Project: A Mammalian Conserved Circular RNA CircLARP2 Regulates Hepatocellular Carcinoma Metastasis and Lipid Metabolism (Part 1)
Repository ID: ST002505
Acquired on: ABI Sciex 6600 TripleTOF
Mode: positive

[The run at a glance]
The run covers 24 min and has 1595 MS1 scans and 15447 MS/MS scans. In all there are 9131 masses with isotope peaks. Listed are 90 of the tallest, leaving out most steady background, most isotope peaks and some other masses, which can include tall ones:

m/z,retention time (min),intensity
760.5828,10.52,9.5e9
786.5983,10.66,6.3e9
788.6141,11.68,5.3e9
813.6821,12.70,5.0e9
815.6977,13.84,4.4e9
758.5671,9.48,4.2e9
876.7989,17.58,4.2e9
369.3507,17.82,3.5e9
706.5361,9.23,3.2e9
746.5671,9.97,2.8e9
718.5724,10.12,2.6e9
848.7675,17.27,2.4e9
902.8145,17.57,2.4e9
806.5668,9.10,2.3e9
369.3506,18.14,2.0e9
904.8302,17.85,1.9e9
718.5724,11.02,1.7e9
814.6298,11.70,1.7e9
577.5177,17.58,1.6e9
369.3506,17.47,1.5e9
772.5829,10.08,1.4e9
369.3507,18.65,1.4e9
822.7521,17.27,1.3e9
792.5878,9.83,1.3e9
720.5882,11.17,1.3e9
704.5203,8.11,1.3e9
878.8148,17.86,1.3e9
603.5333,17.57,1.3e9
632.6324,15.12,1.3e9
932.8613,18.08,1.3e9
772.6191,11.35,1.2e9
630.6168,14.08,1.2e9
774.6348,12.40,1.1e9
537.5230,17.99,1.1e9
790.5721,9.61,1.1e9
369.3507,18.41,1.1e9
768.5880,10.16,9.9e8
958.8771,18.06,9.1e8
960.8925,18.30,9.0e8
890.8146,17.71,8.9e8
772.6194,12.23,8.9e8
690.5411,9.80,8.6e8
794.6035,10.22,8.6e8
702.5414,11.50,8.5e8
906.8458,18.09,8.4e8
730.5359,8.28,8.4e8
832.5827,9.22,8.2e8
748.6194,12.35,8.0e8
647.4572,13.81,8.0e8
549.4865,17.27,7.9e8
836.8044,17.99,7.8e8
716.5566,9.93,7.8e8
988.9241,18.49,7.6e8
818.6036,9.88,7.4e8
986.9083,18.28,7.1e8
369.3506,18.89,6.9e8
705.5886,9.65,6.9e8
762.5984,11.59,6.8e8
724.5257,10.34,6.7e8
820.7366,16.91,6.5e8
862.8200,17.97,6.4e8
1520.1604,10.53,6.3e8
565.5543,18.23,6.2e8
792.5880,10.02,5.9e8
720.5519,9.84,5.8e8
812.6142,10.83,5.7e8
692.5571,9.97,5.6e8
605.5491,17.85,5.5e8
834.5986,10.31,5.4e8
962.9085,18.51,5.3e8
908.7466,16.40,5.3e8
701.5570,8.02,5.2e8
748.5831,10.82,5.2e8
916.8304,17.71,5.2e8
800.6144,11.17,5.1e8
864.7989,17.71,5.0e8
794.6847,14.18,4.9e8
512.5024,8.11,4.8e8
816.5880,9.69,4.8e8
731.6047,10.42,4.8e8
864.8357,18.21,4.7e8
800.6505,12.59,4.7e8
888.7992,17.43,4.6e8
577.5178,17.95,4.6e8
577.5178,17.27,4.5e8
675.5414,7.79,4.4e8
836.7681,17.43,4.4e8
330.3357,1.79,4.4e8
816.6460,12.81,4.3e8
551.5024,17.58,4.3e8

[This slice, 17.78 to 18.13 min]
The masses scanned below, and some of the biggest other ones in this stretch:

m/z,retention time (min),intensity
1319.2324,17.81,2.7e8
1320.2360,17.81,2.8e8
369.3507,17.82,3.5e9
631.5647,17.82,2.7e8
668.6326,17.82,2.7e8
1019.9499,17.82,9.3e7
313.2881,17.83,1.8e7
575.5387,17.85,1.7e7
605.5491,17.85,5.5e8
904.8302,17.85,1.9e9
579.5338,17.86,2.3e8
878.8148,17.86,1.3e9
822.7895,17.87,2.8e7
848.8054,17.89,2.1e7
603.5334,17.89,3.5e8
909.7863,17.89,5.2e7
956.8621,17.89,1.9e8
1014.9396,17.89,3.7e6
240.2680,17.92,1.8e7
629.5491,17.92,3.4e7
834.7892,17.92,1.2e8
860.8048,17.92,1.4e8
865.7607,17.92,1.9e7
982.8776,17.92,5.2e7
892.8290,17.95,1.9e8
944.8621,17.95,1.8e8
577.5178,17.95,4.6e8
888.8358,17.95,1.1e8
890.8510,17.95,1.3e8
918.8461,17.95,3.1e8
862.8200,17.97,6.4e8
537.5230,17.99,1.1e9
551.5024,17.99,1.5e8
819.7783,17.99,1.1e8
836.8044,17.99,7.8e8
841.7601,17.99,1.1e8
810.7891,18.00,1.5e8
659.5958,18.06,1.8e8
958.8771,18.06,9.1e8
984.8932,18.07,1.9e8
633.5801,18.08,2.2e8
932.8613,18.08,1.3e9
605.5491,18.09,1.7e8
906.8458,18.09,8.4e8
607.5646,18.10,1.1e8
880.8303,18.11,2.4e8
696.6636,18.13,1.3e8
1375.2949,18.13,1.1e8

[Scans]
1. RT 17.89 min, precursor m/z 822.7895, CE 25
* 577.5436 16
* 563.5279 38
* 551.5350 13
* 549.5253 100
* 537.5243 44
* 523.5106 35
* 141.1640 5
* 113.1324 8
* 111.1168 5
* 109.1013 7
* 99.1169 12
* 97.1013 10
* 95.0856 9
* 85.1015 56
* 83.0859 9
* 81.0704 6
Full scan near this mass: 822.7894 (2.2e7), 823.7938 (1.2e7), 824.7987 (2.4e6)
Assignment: The ion is C52H104NO5+. (p = 0.97). Class: Glycerolipids.
Fragment ions:
- m/z 81.0704 C6H9+
- m/z 83.0859 C6H11+
- m/z 85.1015 C6H13+
- m/z 95.0856 C7H11+
- m/z 97.1013 C7H13+
- m/z 99.1169 C7H15+
- m/z 109.1013 C8H13+
- m/z 111.1168 C8H15+
- m/z 113.1324 C8H17+
- m/z 141.1640 C10H21+
- m/z 537.5243 C35H69O3+
- m/z 549.5253 C36H69O3+

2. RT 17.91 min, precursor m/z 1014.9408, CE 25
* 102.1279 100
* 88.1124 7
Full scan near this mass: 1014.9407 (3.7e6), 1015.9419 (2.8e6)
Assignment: The ion is C65H124NO6+. (p = 0.91) Class: Glycerolipids.

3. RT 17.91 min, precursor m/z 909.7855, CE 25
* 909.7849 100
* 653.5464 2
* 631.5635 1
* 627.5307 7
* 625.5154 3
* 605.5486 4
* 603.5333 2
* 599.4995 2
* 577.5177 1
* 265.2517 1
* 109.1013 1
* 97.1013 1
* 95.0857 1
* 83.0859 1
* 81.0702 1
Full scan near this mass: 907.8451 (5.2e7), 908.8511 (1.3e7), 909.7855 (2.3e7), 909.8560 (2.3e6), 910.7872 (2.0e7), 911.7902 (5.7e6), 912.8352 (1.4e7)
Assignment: Ion C57H106NaO6+, likely [M+Na]+ of C57H106O6; structure open. (p = 0.91).
Fragment ions:
- m/z 81.0702 C6H9+
- m/z 83.0859 C6H11+
- m/z 95.0857 C7H11+
- m/z 97.1013 C7H13+
- m/z 109.1013 C8H13+
- m/z 599.4995 C37H68NaO4+
- m/z 605.5486 C37H74NaO4+
- m/z 625.5154 C39H70NaO4+
- m/z 627.5307 C39H72NaO4+
- m/z 631.5635 C39H76NaO4+
- m/z 653.5464 C41H74NaO4+
- m/z 909.7849 C57H106NaO6+ (precursor)

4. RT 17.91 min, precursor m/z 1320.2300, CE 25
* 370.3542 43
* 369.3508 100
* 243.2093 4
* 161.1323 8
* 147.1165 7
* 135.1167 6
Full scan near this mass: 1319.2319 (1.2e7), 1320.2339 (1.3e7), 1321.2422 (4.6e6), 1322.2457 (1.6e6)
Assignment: Low-mass fragments fit 161.1323 C12H17+, 147.1165 C11H15+, 135.1167 C10H15+.

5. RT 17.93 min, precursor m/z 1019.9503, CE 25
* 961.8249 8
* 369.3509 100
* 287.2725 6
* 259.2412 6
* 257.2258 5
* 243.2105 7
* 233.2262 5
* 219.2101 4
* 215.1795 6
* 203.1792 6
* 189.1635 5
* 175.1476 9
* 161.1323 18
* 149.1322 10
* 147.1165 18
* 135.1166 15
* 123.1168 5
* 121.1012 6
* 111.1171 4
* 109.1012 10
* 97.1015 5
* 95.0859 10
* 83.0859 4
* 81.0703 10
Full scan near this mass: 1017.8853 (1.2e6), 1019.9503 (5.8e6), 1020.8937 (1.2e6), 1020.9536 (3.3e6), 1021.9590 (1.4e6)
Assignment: Low-mass fragments fit 161.1323 C12H17+, 149.1322 C11H17+, 147.1165 C11H15+, 135.1166 C10H15+, 123.1168 C9H15+, 121.1012 C9H13+, 109.1012 C8H13+, 97.1015 C7H13+, 95.0859 C7H11+, 81.0703 C6H9+.

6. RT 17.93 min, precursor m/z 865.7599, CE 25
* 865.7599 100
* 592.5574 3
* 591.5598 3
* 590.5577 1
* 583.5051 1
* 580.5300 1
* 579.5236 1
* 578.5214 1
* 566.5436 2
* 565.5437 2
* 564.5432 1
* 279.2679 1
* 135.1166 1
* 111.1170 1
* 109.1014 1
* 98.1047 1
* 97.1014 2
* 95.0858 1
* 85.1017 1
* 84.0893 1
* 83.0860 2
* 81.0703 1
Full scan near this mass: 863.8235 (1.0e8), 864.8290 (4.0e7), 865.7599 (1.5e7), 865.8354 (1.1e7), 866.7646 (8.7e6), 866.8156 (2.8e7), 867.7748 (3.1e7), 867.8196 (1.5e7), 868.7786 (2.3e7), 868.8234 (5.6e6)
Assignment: Best ion formula, uncertain: C55H102NaO5+. Another ion of the same compound would help confirm this. (p = 0.73).
Fragment ions:
- m/z 81.0703 C6H9+
- m/z 83.0860 C6H11+
- m/z 85.1017 C6H13+
- m/z 95.0858 C7H11+
- m/z 97.1014 C7H13+
- m/z 109.1014 C8H13+
- m/z 111.1170 C8H15+
- m/z 135.1166 C10H15+
- m/z 279.2679 C19H35O+
- m/z 566.5436 C40H70O+•
- m/z 583.5051 C37H68NaO3+
- m/z 592.5574 C40H73NaO+•
- m/z 865.7599 C55H102NaO5+ (precursor)

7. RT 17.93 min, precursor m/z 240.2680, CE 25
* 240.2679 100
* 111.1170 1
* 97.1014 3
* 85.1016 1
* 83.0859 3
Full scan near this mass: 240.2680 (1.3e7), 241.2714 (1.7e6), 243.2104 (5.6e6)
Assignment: The ion is C16H34N+. (p = 1.00).
Fragment ions:
- m/z 83.0859 C6H11+
- m/z 85.1016 C6H13+
- m/z 97.1014 C7H13+
- m/z 111.1170 C8H15+
- m/z 240.2679 C16H34N+ (precursor)

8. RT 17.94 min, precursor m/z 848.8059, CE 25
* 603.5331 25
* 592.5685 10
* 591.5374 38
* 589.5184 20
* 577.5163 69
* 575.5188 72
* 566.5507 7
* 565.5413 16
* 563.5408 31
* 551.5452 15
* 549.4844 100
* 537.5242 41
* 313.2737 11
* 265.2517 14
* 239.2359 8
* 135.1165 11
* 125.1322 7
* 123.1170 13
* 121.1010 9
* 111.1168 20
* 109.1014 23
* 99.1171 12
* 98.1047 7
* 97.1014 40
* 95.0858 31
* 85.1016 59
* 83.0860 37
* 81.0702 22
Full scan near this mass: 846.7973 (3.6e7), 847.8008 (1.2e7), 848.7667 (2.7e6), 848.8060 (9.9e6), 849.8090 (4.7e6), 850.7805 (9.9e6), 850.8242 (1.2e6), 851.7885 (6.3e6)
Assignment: Best ion formula, uncertain: C54H106NO5+.

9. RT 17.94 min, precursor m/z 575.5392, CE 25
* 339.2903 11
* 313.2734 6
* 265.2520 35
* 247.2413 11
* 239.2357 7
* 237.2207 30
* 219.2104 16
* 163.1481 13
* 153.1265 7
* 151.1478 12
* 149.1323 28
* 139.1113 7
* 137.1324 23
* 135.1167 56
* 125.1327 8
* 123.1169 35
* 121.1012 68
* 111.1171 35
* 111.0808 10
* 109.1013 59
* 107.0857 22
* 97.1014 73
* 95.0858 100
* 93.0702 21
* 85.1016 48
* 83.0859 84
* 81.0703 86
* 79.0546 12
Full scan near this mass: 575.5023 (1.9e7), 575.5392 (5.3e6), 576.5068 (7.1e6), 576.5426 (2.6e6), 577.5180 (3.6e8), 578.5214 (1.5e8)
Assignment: Best ion formula, uncertain: C38H71O3+. (p = 0.52) The spectrum may be mixed.
Fragment ions:
- m/z 79.0546 C6H7+
- m/z 81.0703 C6H9+
- m/z 83.0859 C6H11+
- m/z 85.1016 C6H13+
- m/z 93.0702 C7H9+
- m/z 95.0858 C7H11+
- m/z 97.1014 C7H13+
- m/z 107.0857 C8H11+
- m/z 109.1013 C8H13+
- m/z 111.0808 C7H11O+
- m/z 111.1171 C8H15+
- m/z 121.1012 C9H13+
- m/z 123.1169 C9H15+
- m/z 125.1327 C9H17+
- m/z 135.1167 C10H15+
- m/z 137.1324 C10H17+
- m/z 139.1113 C9H15O+
- m/z 149.1323 C11H17+
- m/z 151.1478 C11H19+
- m/z 153.1265 C10H17O+
- m/z 163.1481 C12H19+
- m/z 219.2104 C16H27+
- m/z 237.2207 C16H29O+
- m/z 247.2413 C18H31+
- m/z 265.2520 C18H33O+
- m/z 313.2734 C19H37O3+
- m/z 339.2903 C21H39O3+

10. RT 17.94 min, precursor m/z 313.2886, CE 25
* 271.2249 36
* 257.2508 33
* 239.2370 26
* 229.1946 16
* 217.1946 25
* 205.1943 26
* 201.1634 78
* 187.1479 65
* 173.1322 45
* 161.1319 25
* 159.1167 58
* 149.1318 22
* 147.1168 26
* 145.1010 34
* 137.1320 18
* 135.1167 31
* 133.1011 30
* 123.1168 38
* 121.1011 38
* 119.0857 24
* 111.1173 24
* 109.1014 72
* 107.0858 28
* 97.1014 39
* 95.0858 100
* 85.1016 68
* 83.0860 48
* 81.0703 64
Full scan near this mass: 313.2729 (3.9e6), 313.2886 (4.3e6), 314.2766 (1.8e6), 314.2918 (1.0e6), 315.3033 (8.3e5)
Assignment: Candidate ion formulas, none certain: C23H37+ 0.84. If C23H37+: assigned product ions: 229.1946 C17H25+, 217.1946 C16H25+, 205.1943 C15H25+, 201.1634 C15H21+, 187.1479 C14H19+, 173.1322 C13H17+, 161.1319 C12H17+, 159.1167 C12H15+, 149.1318 C11H17+, 147.1168 C11H15+, 145.1010 C11H13+, 137.1320 C10H17+, 135.1167 C10H15+, 133.1011 C10H13+, 123.1168 C9H15+, 121.1011 C9H13+, 119.0857 C9H11+, 111.1173 C8H15+, 109.1014 C8H13+, 107.0858 C8H11+, 97.1014 C7H13+, 95.0858 C7H11+, 85.1016 C6H13+, 83.0860 C6H11+, 81.0703 C6H9+.

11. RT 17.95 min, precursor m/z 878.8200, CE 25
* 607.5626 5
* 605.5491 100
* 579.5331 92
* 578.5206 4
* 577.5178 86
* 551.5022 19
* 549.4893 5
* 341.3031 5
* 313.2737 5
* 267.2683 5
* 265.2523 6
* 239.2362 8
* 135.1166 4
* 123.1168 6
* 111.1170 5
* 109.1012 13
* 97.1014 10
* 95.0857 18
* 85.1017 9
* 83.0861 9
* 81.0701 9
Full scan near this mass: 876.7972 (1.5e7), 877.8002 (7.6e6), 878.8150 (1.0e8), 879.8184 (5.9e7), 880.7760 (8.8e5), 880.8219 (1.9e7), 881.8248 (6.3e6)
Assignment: Low-mass fragments fit 123.1168 C9H15+, 111.1170 C8H15+, 109.1012 C8H13+, 97.1014 C7H13+, 95.0857 C7H11+, 85.1017 C6H13+, 83.0861 C6H11+, 81.0701 C6H9+.

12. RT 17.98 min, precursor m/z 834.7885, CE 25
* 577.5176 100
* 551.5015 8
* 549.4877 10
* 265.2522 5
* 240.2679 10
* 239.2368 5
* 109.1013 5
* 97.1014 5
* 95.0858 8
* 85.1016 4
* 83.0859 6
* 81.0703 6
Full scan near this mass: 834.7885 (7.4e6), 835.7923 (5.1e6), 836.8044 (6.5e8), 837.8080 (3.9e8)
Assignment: Best ion formula, uncertain: C53H104NO5+.
Fragment ions:
- m/z 81.0703 C6H9+
- m/z 83.0859 C6H11+
- m/z 85.1016 C6H13+
- m/z 95.0858 C7H11+
- m/z 97.1014 C7H13+
- m/z 109.1013 C8H13+
- m/z 239.2368 C16H31O+
- m/z 240.2679 C16H34N+
- m/z 265.2522 C18H33O+
- m/z 549.4877 C35H65O4+
- m/z 577.5176 C37H69O4+

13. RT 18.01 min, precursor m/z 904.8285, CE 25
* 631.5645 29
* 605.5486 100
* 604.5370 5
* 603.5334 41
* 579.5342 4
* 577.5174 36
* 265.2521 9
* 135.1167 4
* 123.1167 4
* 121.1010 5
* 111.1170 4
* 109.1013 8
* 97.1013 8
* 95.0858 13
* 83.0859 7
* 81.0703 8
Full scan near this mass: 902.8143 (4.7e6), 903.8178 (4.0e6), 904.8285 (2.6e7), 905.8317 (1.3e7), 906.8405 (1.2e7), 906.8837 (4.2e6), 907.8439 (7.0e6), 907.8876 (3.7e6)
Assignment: Comes out with scan 3, and together they fit one molecule, C57H106O6, as [M+Na]+ there and [M+NH4]+ here. triacylglycerol; TG 54:2; C57H106O6; [M+NH4]+.
Fragment ions:
- m/z 81.0703 C6H9+
- m/z 83.0859 C6H11+
- m/z 95.0858 C7H11+
- m/z 97.1013 C7H13+
- m/z 109.1013 C8H13+
- m/z 111.1170 C8H15+
- m/z 121.1010 C9H13+
- m/z 123.1167 C9H15+
- m/z 135.1167 C10H15+
- m/z 265.2521 C18H33O+
- m/z 579.5342 C37H71O4+
- m/z 603.5334 C39H71O4+
- m/z 631.5645 C41H75O4+

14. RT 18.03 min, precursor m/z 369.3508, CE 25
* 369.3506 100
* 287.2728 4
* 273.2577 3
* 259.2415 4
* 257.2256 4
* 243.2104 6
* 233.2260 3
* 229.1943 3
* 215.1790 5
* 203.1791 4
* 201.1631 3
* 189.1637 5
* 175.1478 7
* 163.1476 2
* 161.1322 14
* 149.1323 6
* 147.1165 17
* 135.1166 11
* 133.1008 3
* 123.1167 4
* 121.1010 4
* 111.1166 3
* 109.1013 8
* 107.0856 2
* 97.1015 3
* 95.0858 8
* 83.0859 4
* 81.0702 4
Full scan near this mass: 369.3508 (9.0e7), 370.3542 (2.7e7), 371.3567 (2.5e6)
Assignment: The ion is C27H45+. (p = 1.00). Class: Steroids and steroid derivatives. May be an in-source fragment.
Fragment ions:
- m/z 81.0702 C6H9+
- m/z 83.0859 C6H11+
- m/z 95.0858 C7H11+
- m/z 97.1015 C7H13+
- m/z 107.0856 C8H11+
- m/z 109.1013 C8H13+
- m/z 111.1166 C8H15+
- m/z 121.1010 C9H13+
- m/z 123.1167 C9H15+
- m/z 133.1008 C10H13+
- m/z 135.1166 C10H15+
- m/z 147.1165 C11H15+
- m/z 149.1323 C11H17+
- m/z 161.1322 C12H17+
- m/z 163.1476 C12H19+
- m/z 175.1478 C13H19+
- m/z 189.1637 C14H21+
- m/z 201.1631 C15H21+
- m/z 203.1791 C15H23+
- m/z 215.1790 C16H23+
- m/z 229.1943 C17H25+
- m/z 233.2260 C17H29+
- m/z 243.2104 C18H27+
- m/z 257.2256 C19H29+
- m/z 259.2415 C19H31+
- m/z 273.2577 C20H33+ (C7H12 lost)
- m/z 287.2728 C21H35+ (C6H10 lost)
- m/z 369.3506 C27H45+ (precursor)

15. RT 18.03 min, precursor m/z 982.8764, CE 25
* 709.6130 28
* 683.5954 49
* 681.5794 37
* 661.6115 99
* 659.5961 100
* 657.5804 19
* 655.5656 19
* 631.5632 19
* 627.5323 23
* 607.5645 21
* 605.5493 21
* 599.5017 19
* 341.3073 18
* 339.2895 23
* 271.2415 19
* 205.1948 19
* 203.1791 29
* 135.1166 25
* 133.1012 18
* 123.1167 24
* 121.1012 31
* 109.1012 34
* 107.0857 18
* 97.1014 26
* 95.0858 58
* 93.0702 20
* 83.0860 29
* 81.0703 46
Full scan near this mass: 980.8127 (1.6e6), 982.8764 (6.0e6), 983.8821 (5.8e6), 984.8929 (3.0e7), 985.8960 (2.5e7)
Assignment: Ion C63H116NO6+, likely [M+NH4]+ of C63H112O6; structure open. (p = 0.98).
Fragment ions:
- m/z 81.0703 C6H9+
- m/z 83.0860 C6H11+
- m/z 93.0702 C7H9+
- m/z 95.0858 C7H11+
- m/z 97.1014 C7H13+
- m/z 107.0857 C8H11+
- m/z 109.1012 C8H13+
- m/z 121.1012 C9H13+
- m/z 123.1167 C9H15+
- m/z 133.1012 C10H13+
- m/z 135.1166 C10H15+
- m/z 203.1791 C15H23+
- m/z 205.1948 C15H25+
- m/z 271.2415 C20H31+
- m/z 339.2895 C21H39O3+
- m/z 341.3073 C24H39N+•
- m/z 605.5493 C39H73O4+
- m/z 607.5645 C39H75O4+
- m/z 655.5656 C43H75O4+
- m/z 657.5804 C43H77O4+
- m/z 659.5961 C43H79O4+
- m/z 661.6115 C43H81O4+
- m/z 709.6130 C47H81O4+

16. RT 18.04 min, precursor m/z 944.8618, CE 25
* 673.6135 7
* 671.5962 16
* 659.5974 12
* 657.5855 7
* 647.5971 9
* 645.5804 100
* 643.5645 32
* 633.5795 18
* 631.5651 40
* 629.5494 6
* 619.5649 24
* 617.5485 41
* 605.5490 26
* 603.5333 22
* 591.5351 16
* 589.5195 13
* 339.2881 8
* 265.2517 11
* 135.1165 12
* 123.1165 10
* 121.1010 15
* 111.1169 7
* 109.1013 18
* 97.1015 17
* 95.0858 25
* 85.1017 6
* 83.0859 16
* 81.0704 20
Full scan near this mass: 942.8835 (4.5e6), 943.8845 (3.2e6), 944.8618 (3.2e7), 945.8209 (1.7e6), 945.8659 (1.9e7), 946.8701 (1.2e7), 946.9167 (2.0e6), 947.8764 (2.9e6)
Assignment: Lipid: TG 57:3 (C60H110O6, [M+NH4]+).
Fragment ions:
- m/z 81.0704 C6H9+
- m/z 83.0859 C6H11+
- m/z 85.1017 C6H13+
- m/z 95.0858 C7H11+
- m/z 97.1015 C7H13+
- m/z 109.1013 C8H13+
- m/z 111.1169 C8H15+
- m/z 121.1010 C9H13+
- m/z 123.1165 C9H15+
- m/z 135.1165 C10H15+
- m/z 589.5195 C38H69O4+
- m/z 591.5351 C38H71O4+
- m/z 603.5333 C39H71O4+
- m/z 605.5490 C39H73O4+
- m/z 619.5649 C40H75O4+
- m/z 629.5494 C41H73O4+
- m/z 631.5651 C41H75O4+
- m/z 643.5645 C42H75O4+
- m/z 645.5804 C42H77O4+
- m/z 647.5971 C42H79O4+
- m/z 659.5974 C43H79O4+
- m/z 671.5962 C44H79O4+
- m/z 673.6135 C44H81O4+

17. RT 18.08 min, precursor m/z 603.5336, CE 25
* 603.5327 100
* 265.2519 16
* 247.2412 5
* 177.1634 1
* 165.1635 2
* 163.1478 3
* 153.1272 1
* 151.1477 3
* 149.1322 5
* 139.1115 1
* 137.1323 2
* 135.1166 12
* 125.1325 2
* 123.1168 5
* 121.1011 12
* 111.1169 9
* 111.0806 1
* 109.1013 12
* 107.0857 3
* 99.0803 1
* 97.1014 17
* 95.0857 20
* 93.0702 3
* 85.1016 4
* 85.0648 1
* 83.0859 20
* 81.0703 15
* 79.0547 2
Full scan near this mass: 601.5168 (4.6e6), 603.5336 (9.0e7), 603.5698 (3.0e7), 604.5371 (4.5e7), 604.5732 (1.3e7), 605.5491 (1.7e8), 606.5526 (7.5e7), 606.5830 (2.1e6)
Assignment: The ion is C39H71O4+. (p = 1.00).
Fragment ions:
- m/z 79.0547 C6H7+
- m/z 81.0703 C6H9+
- m/z 83.0859 C6H11+
- m/z 85.0648 C5H9O+
- m/z 85.1016 C6H13+
- m/z 93.0702 C7H9+
- m/z 95.0857 C7H11+
- m/z 97.1014 C7H13+
- m/z 99.0803 C6H11O+
- m/z 107.0857 C8H11+
- m/z 109.1013 C8H13+
- m/z 111.0806 C7H11O+
- m/z 111.1169 C8H15+
- m/z 121.1011 C9H13+
- m/z 123.1168 C9H15+
- m/z 125.1325 C9H17+
- m/z 135.1166 C10H15+
- m/z 137.1323 C10H17+
- m/z 139.1115 C9H15O+
- m/z 149.1322 C11H17+
- m/z 151.1477 C11H19+
- m/z 153.1272 C10H17O+
- m/z 163.1478 C12H19+
- m/z 165.1635 C12H21+
- m/z 177.1634 C13H21+
- m/z 247.2412 C18H31+
- m/z 265.2519 C18H33O+
- m/z 603.5327 C39H71O4+ (precursor)

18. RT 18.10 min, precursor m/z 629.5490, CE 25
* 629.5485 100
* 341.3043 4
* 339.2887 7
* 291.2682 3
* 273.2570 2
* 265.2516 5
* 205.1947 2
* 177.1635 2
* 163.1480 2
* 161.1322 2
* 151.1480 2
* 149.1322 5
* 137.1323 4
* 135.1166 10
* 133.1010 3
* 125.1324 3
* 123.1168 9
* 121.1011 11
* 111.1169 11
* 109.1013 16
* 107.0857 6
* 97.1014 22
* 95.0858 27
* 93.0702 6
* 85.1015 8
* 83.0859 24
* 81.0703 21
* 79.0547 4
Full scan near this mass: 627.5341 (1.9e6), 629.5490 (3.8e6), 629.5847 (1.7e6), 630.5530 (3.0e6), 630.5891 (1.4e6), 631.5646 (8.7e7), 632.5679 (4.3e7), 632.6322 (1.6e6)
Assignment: Best ion formula, uncertain: C41H73O4+.
Fragment ions:
- m/z 79.0547 C6H7+
- m/z 81.0703 C6H9+
- m/z 83.0859 C6H11+
- m/z 85.1015 C6H13+
- m/z 93.0702 C7H9+
- m/z 95.0858 C7H11+
- m/z 97.1014 C7H13+
- m/z 107.0857 C8H11+
- m/z 109.1013 C8H13+
- m/z 111.1169 C8H15+
- m/z 121.1011 C9H13+
- m/z 123.1168 C9H15+
- m/z 125.1324 C9H17+
- m/z 133.1010 C10H13+
- m/z 135.1166 C10H15+
- m/z 137.1323 C10H17+
- m/z 149.1322 C11H17+
- m/z 151.1480 C11H19+
- m/z 161.1322 C12H17+
- m/z 163.1480 C12H19+
- m/z 177.1635 C13H21+
- m/z 205.1947 C15H25+
- m/z 273.2570 C20H33+
- m/z 291.2682 C20H35O+
- m/z 339.2887 C21H39O3+
- m/z 341.3043 C21H41O3+
- m/z 629.5485 C41H73O4+ (precursor)

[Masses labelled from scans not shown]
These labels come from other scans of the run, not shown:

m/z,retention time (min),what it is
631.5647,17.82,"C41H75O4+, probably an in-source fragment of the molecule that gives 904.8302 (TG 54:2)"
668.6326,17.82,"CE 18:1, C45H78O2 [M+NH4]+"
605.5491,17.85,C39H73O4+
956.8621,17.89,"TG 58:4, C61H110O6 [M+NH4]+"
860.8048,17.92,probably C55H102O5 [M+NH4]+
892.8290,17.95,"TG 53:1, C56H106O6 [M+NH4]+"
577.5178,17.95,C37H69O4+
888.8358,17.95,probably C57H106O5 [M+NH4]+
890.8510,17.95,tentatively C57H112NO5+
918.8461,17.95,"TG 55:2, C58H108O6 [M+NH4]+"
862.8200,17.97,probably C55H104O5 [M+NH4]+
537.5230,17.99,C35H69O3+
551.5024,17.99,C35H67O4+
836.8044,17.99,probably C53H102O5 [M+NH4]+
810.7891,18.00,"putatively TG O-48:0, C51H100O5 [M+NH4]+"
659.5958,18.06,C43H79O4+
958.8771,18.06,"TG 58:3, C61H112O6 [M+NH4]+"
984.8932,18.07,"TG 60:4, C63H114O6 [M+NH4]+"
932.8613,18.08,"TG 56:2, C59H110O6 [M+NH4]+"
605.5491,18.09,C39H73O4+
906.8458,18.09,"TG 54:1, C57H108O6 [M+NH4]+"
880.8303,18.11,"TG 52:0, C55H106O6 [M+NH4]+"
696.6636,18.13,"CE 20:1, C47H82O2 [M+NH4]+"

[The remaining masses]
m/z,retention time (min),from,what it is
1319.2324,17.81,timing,probably [2M+NH4]+ of the molecule that gives 668.6326 (CE 18:1)
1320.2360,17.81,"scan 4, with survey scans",probably an isotope peak of 1319.2324
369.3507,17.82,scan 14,C27H45+
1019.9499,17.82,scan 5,unknown
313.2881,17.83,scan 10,unknown
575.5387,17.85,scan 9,tentatively C38H71O3+ (the spectrum may be mixed)
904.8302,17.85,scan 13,"TG 54:2, C57H106O6 [M+NH4]+"
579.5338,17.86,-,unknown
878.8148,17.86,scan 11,unknown
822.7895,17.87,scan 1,C52H104NO5+
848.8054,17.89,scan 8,tentatively C54H106NO5+
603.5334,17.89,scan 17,C39H71O4+
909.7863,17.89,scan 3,probably C57H106O6 [M+Na]+
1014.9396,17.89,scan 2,C65H124NO6+
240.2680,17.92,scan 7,C16H34N+
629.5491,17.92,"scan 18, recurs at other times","tentatively C41H73O4+ (perhaps background, or a peak's tail)"
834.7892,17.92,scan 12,tentatively C53H104NO5+
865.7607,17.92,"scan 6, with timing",probably [M+Na]+ of the molecule that gives 860.8048 (C55H102O5)
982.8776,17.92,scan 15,probably C63H112O6 [M+NH4]+
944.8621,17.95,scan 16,"TG 57:3, C60H110O6 [M+NH4]+"
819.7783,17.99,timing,probably [M+H]+ of the molecule that gives 836.8044 (C53H102O5)
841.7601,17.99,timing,probably [M+Na]+ of the molecule that gives 836.8044 (C53H102O5)
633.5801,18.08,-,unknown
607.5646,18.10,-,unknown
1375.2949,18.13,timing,probably [2M+NH4]+ of the molecule that gives 696.6636 (CE 20:1)

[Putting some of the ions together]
- At 17.82 min, 2 masses probably come from one molecule, CE 18:1 (C45H78O2): 668.6326 [M+NH4]+ and 1319.2324 [2M+NH4]+.
- At 17.85 min, 2 masses probably come from one molecule, TG 54:2 (C57H106O6): 904.8302 [M+NH4]+ and 631.5647 fragment.
- At 17.92 min, 2 masses probably come from one molecule, C55H102O5: 860.8048 [M+NH4]+ and 865.7607 [M+Na]+.
- At 17.99 min, 3 masses probably come from one molecule, C53H102O5: 836.8044 [M+NH4]+, 819.7783 [M+H]+ and 841.7601 [M+Na]+.
- At 18.13 min, 2 masses probably come from one molecule, CE 20:1 (C47H82O2): 696.6636 [M+NH4]+ and 1375.2949 [2M+NH4]+.